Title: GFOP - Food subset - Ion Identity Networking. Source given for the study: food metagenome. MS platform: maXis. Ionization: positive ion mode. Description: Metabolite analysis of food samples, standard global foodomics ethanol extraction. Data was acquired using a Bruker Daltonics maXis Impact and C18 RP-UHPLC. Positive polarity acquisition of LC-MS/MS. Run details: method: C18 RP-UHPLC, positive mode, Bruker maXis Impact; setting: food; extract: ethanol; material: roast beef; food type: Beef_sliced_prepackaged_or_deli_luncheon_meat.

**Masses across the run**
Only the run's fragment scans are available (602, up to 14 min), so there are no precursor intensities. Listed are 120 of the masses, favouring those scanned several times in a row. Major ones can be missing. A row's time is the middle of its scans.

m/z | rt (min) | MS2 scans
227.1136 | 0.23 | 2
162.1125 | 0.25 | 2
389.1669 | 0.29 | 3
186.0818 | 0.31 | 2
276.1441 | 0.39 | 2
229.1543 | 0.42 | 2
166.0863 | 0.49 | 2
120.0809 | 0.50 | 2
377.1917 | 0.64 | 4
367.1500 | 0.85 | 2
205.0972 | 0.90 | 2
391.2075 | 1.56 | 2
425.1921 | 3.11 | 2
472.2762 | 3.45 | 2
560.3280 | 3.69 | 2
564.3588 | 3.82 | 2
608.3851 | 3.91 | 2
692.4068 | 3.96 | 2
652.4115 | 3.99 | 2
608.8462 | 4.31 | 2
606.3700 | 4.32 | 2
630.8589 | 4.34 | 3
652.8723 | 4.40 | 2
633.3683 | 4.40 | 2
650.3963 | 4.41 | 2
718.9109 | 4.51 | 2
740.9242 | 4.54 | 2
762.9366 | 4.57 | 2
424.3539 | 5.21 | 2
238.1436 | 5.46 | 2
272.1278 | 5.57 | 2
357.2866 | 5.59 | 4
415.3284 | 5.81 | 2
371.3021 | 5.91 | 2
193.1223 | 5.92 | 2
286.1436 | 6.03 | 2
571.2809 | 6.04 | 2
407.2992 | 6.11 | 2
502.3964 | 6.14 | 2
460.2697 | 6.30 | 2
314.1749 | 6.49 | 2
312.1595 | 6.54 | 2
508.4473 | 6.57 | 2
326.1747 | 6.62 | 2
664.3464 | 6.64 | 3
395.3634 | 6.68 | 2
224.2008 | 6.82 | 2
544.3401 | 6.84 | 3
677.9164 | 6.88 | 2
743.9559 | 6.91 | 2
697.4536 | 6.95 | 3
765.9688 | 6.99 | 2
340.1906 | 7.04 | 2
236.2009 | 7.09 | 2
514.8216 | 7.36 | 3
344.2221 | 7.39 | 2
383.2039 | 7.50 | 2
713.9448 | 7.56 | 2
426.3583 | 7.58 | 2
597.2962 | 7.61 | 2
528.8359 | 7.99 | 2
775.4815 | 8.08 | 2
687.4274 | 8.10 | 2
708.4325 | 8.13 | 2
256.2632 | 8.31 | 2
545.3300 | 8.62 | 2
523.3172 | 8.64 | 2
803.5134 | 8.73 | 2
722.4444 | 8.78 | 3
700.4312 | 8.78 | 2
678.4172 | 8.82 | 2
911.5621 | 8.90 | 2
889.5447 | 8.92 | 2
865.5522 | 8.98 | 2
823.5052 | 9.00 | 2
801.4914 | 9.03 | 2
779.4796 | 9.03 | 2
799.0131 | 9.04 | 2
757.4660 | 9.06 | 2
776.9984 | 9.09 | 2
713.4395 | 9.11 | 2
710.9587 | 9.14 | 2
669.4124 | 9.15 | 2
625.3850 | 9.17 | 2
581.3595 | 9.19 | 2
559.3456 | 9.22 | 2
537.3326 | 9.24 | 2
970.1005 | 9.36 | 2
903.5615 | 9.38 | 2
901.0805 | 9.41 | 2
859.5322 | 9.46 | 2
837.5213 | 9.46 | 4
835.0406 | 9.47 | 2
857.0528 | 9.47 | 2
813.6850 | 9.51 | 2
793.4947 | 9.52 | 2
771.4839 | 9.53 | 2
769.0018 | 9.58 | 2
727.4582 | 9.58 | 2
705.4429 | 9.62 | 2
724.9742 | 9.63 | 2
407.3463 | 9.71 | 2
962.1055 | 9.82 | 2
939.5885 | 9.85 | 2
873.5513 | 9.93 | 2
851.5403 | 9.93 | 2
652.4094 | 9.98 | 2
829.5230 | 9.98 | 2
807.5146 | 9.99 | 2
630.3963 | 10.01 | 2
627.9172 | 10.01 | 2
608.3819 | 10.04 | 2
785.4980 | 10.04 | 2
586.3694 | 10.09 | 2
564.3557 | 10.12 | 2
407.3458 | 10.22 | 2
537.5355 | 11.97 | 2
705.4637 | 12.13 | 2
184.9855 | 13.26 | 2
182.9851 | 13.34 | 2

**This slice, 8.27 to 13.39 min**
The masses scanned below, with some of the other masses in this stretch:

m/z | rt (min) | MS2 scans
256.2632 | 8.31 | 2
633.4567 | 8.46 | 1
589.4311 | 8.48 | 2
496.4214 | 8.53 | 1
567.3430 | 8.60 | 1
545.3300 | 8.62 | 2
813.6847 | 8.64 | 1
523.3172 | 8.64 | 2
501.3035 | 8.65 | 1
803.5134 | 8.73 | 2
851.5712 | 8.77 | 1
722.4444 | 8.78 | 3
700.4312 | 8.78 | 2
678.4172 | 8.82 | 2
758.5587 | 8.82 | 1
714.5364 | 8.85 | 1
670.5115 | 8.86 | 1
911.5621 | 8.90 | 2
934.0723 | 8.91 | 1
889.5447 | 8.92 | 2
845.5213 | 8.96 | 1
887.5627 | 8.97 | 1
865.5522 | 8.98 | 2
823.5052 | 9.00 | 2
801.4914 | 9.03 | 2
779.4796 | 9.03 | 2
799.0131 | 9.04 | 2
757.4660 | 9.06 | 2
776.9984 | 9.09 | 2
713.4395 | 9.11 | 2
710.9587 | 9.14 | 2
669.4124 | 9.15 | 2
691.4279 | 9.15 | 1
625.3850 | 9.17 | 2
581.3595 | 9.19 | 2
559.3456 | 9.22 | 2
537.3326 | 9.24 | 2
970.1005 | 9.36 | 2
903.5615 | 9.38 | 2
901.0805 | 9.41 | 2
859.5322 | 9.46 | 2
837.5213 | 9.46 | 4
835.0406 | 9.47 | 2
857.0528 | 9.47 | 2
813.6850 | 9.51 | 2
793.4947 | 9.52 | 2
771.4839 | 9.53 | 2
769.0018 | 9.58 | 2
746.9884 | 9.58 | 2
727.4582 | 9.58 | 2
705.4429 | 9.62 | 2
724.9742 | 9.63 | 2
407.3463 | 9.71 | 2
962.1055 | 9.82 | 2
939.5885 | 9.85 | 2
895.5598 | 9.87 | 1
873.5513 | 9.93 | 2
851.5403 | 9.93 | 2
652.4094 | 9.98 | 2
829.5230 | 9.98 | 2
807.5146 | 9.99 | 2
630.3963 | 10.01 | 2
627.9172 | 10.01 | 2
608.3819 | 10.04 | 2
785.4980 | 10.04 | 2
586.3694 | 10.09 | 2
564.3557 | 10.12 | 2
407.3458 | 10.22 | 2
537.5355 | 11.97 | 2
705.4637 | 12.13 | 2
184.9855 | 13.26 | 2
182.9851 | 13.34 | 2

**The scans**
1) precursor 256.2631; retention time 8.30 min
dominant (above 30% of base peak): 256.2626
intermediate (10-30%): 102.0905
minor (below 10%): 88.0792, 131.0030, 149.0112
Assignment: Best ion formula, uncertain: C16H34NO+.

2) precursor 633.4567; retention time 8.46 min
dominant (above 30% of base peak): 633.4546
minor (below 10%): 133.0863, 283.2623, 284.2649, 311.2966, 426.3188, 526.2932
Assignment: Best ion formula, uncertain: C32H66NaO10+. Another ion of the same compound would help confirm this.

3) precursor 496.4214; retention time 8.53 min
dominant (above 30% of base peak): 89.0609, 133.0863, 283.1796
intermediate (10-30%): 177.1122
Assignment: Ion C26H58NO7+, likely [M+NH4]+ of C26H54O7; structure open. Class: Organooxygen compounds.

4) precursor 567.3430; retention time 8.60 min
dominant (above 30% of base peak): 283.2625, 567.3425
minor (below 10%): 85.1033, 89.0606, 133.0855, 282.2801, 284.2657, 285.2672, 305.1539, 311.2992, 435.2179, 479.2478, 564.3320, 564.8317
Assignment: Ranked ion formulas (unconfirmed): C33H47N2O6+, score 0.11. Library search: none.

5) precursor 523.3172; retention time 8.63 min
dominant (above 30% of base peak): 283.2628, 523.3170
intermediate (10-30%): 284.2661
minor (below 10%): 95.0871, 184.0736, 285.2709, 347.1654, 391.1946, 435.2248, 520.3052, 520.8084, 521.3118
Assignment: Ranked ion formulas (unconfirmed): C31H43N2O5+, score 0.17. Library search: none.

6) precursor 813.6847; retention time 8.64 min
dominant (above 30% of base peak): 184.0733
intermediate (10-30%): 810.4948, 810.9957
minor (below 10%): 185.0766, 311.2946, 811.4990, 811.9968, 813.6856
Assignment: Fragments are those of a sphingomyelin. Mass fits SM 42:2;O2, C47H93N2O6P, as [M+H]+. Only the total of carbons and double bonds is known.
Fragment ions: 184.0733 C5H15NO4P+; 311.2946 C20H39O2+; 813.6856 C47H94N2O6P+ precursor

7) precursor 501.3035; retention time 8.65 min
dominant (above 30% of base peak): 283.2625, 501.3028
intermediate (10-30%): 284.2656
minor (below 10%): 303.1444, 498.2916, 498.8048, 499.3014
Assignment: Ranked ion formulas (unconfirmed): C24H46NaO9+, score 0.14. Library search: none.

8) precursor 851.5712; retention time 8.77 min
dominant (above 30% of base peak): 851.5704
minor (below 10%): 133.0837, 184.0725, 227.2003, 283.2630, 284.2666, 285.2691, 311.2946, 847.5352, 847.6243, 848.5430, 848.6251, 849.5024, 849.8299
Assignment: Best ion formula, uncertain: C42H84NaO15+.

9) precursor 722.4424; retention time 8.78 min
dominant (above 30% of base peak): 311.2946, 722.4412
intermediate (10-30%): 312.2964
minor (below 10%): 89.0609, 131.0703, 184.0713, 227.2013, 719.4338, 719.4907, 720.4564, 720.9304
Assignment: Ranked ion formulas (unconfirmed): C46H60NO6+, score 0.09. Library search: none.

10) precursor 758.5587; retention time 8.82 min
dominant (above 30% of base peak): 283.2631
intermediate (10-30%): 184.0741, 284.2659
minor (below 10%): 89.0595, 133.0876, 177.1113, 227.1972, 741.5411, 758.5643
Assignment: [M+NH4]+ of C38H76O13; probably CCCCCCCCCCCCCCCC(=O)OCCOCCOCCOCCOCCOCCOCCOCCOCCOCCOCCO or a near isomer. Class: Fatty Acyls.
Fragment ions: 283.2631 C18H35O2+; 758.5643 C38H80NO13+ precursor

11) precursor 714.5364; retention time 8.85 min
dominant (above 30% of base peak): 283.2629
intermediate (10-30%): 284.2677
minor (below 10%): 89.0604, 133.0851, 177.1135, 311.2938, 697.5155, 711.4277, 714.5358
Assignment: [M+NH4]+ of C36H72O12; probably CCCCCCCCCCCCCCCC(=O)OCCOCCOCCOCCOCCOCCOCCOCCOCCOCCO or a near isomer. Class: Fatty Acyls.
Fragment ions: 283.2629 C18H35O2+; 714.5358 C36H76NO12+ precursor

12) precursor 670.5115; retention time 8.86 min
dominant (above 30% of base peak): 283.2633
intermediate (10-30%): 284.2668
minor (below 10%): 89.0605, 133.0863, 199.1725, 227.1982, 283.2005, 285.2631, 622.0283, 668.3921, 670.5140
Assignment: Best ion formula, uncertain: C34H72NO11+. This spectrum alone may not be enough to confirm it.
Fragment ions: 283.2633 C18H35O2+; 670.5140 C34H72NO11+ precursor
Ranked candidates for C34H68O11 [M+NH4]+: C=COCCOCCOCCOCCOCCOCCOCCOCCOCCOCCOCCCCCCCCCCCC: 0.10; other: 0.90

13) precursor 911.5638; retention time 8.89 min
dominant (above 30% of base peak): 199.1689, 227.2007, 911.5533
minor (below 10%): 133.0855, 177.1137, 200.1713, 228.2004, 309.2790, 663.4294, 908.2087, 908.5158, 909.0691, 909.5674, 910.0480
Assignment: Tentatively the lipid PI 38:3 (C47H85O13P, [M+Na]+). Another ion of the same compound would help confirm this.
Fragment ions: 199.1689 C12H23O2+; 227.2007 C14H27O2+; 309.2790 C20H37O2+; 911.5533 C47H85NaO13P+ precursor

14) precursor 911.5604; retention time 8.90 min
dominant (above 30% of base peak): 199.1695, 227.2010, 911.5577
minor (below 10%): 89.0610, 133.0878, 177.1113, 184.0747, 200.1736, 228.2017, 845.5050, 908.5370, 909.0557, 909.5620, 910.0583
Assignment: Probably PI 38:3, C47H85O13P, as [M+Na]+. Another ion of the same compound would help confirm this.
Fragment ions: 199.1695 C12H23O2+; 227.2010 C14H27O2+; 911.5577 C47H85NaO13P+ precursor

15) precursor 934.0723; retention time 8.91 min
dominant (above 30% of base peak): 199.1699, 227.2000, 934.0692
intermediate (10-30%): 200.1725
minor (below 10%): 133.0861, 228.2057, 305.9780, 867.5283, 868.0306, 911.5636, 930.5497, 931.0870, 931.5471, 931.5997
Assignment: No confident formula. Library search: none.

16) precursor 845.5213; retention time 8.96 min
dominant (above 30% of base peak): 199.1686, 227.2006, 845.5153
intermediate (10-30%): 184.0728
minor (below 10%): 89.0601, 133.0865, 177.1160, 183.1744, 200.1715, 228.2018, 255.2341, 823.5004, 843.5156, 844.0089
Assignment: Small ions: 89.0601 C4H9O2+. No confident formula. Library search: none.

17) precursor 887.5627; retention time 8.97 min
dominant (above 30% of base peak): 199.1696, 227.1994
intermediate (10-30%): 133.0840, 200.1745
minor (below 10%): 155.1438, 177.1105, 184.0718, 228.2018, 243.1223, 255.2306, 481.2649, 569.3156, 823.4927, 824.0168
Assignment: Best ion formula, uncertain: C47H84O13P+. A better scan would help confirm this.

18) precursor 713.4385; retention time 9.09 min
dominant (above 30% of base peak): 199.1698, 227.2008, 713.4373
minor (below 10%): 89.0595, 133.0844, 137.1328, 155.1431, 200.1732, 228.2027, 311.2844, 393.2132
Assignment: Small ions: 155.1431 C10H19O+, 89.0595 C4H9O2+. No confident formula. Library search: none.

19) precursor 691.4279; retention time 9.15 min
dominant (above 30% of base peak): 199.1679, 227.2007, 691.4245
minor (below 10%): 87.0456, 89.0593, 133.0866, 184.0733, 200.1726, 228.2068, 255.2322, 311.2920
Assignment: Small ions: 89.0593 C4H9O2+. No confident formula. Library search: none.

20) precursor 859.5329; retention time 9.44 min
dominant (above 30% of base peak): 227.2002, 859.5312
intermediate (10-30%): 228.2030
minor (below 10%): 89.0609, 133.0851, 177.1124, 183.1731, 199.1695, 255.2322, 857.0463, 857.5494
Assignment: Tentatively the lipid PI 36:4 (C45H79O13P, [M+H]+). A better scan would help confirm this.
Fragment ions: 227.2002 C14H27O2+; 859.5312 C45H80O13P+ precursor

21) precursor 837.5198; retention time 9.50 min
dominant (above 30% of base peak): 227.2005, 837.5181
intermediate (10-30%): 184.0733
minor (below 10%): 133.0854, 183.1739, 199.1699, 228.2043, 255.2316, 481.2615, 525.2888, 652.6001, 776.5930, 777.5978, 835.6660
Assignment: Best ion formula, uncertain: C46H80KNaO7P+. Another ion of the same compound would help confirm this.
Fragment ions: 199.1699 C12H23O2+; 227.2005 C14H27O2+; 255.2316 C16H31O2+; 837.5181 C46H80KNaO7P+ precursor

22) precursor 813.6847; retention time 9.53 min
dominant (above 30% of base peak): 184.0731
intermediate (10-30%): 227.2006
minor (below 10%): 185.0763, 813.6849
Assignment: [M+H]+ of SM 42:2;O2, C47H93N2O6P (rule-based lipid annotation). Sum composition; the individual chains are not resolved.
Fragment ions: 184.0731 C5H15NO4P+; 227.2006 C14H27O2+; 813.6849 C47H94N2O6P+ precursor

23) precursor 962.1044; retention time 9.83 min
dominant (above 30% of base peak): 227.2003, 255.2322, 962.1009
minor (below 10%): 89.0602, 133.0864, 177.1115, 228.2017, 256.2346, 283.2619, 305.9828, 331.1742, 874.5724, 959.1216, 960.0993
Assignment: Small ions: 89.0602 C4H9O2+. No confident formula. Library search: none.

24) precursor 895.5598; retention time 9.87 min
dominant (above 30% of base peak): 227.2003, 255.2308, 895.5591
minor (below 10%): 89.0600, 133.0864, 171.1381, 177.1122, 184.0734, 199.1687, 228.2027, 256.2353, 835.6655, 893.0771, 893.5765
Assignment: Small ions: 171.1381 C10H19O2+, 89.0600 C4H9O2+. No confident formula. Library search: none.

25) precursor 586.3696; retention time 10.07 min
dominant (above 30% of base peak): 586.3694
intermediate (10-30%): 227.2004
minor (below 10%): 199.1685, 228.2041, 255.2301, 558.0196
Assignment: Ranked ion formulas (unconfirmed): C29H52N3O9+, score 0.11. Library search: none.

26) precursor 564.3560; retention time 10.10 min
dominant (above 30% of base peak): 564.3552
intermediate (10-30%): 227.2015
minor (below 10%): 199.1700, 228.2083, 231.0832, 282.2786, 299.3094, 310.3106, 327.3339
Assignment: Ranked ion formulas (unconfirmed): C28H54NO8S+, score 0.48. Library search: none.

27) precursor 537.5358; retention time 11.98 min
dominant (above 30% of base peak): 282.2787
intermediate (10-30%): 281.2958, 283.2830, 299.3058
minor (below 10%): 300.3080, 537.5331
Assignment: [M+H]+ of C34H68N2O2; a weak lead is N-[2-(hexadecanoylamino)ethyl]hexadecanamide, CCCCCCCCCCCCCCCC(=O)NCCNC(=O)CCCCCCCCCCCCCCC or something close to it. Class: Fatty Acyls.
Fragment ions: 281.2958 C18H37N2+; 282.2787 C18H36NO+; 299.3058 C18H39N2O+; 537.5331 C34H69N2O2+ precursor

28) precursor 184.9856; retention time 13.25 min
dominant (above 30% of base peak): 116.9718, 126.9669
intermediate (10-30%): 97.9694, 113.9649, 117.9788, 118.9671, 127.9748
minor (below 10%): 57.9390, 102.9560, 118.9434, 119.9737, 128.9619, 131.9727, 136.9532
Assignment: Reads as inorganic or metal-containing ion.

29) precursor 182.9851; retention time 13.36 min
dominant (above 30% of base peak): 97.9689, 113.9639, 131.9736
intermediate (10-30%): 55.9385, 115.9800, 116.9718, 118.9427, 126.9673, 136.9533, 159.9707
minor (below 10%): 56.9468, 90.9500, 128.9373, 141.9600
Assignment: Reads as inorganic or metal-containing ion.

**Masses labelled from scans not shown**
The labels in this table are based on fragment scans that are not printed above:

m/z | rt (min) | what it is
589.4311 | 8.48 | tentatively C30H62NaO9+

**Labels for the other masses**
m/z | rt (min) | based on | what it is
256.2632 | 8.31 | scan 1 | tentatively C16H34NO+
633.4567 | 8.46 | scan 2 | tentatively C32H66NaO10+
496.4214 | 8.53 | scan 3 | probably C26H54O7 [M+NH4]+
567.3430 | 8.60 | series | probably a PEG-type polymer or detergent, in a series with steps of C2H4O
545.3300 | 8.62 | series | probably a PEG-type polymer or detergent, in a series with steps of C2H4O
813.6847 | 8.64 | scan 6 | SM 42:2;O2, C47H93N2O6P [M+H]+
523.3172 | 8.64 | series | probably a PEG-type polymer or detergent, in a series with steps of C2H4O
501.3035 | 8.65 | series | probably a PEG-type polymer or detergent, in a series with steps of C2H4O
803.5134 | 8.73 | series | probably a PEG-type polymer or detergent, in a series with steps of C2H4O
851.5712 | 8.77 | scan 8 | tentatively C42H84NaO15+
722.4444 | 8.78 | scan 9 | not assigned
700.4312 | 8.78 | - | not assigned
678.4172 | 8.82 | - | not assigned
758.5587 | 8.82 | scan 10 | likely CCCCCCCCCCCCCCCC(=O)OCCOCCOCCOCCOCCOCCOCCOCCOCCOCCOCCO or an isomer, C38H76O13 [M+NH4]+, usually a lab contaminant
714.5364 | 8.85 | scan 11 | likely CCCCCCCCCCCCCCCC(=O)OCCOCCOCCOCCOCCOCCOCCOCCOCCOCCO or an isomer, C36H72O12 [M+NH4]+, usually a lab contaminant
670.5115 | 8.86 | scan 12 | tentatively C34H72NO11+
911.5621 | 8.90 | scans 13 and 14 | likely PI 38:3, C47H85O13P [M+Na]+
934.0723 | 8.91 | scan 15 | not assigned
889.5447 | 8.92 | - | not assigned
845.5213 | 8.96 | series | probably a PEG-type polymer or detergent, in a series with steps of C2H4O
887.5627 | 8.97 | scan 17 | tentatively C47H84O13P+
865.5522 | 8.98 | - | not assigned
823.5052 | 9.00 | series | probably a PEG-type polymer or detergent, in a series with steps of C2H4O
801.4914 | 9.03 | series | probably a PEG-type polymer or detergent, in a series with steps of C2H4O
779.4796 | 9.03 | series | probably a PEG-type polymer or detergent, in a series with steps of C2H4O
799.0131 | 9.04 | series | probably a PEG-type polymer or detergent, in a series with steps of C2H4O
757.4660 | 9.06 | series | probably a PEG-type polymer or detergent, in a series with steps of C2H4O
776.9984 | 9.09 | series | probably a PEG-type polymer or detergent, in a series with steps of C2H4O
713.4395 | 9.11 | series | probably a PEG-type polymer or detergent, in a series with steps of C2H4O
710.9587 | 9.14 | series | probably a PEG-type polymer or detergent, in a series with steps of C2H4O
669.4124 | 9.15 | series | probably a PEG-type polymer or detergent, in a series with steps of C2H4O
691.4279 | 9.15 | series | probably a PEG-type polymer or detergent, in a series with steps of C2H4O
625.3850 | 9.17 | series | probably a PEG-type polymer or detergent, in a series with steps of C2H4O
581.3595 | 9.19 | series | probably a PEG-type polymer or detergent, in a series with steps of C2H4O
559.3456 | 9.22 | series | probably a PEG-type polymer or detergent, in a series with steps of C2H4O
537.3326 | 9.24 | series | probably a PEG-type polymer or detergent, in a series with steps of C2H4O
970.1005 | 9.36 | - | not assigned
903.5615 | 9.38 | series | probably a PEG-type polymer or detergent, in a series with steps of C2H4O
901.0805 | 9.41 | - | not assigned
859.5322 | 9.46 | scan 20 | tentatively PI 36:4, C45H79O13P [M+H]+, though it lies in a PEG-type series
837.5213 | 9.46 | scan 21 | tentatively C46H80KNaO7P+, in a PEG-type series, so probably a contaminant
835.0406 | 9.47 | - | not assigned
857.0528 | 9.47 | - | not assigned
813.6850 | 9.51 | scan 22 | SM 42:2;O2, C47H93N2O6P [M+H]+
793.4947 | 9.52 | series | probably a PEG-type polymer or detergent, in a series with steps of C2H4O
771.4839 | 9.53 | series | probably a PEG-type polymer or detergent, in a series with steps of C2H4O
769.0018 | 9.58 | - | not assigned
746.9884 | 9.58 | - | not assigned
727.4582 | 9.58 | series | probably a PEG-type polymer or detergent, in a series with steps of C2H4O
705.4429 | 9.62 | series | probably a PEG-type polymer or detergent, in a series with steps of C2H4O
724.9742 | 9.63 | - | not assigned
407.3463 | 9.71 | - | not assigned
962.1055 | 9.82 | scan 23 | not assigned
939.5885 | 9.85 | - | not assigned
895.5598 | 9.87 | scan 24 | not assigned
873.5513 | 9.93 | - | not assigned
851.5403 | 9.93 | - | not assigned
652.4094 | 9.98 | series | probably a PEG-type polymer or detergent, in a series with steps of C2H4O
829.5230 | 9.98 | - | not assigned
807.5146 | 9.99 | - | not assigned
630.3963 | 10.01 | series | probably a PEG-type polymer or detergent, in a series with steps of C2H4O
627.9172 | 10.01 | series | probably a PEG-type polymer or detergent, in a series with steps of C2H4O
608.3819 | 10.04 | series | probably a PEG-type polymer or detergent, in a series with steps of C2H4O
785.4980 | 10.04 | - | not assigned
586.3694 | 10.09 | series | probably a PEG-type polymer or detergent, in a series with steps of C2H4O
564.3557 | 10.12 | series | probably a PEG-type polymer or detergent, in a series with steps of C2H4O
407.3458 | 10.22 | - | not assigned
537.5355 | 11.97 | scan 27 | tentatively N-[2-(hexadecanoylamino)ethyl]hexadecanamide or an isomer, C34H68N2O2 [M+H]+, usually a lab contaminant
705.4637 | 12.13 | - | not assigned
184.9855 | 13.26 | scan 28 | probably an inorganic or metal-containing ion
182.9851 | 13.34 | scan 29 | probably an inorganic or metal-containing ion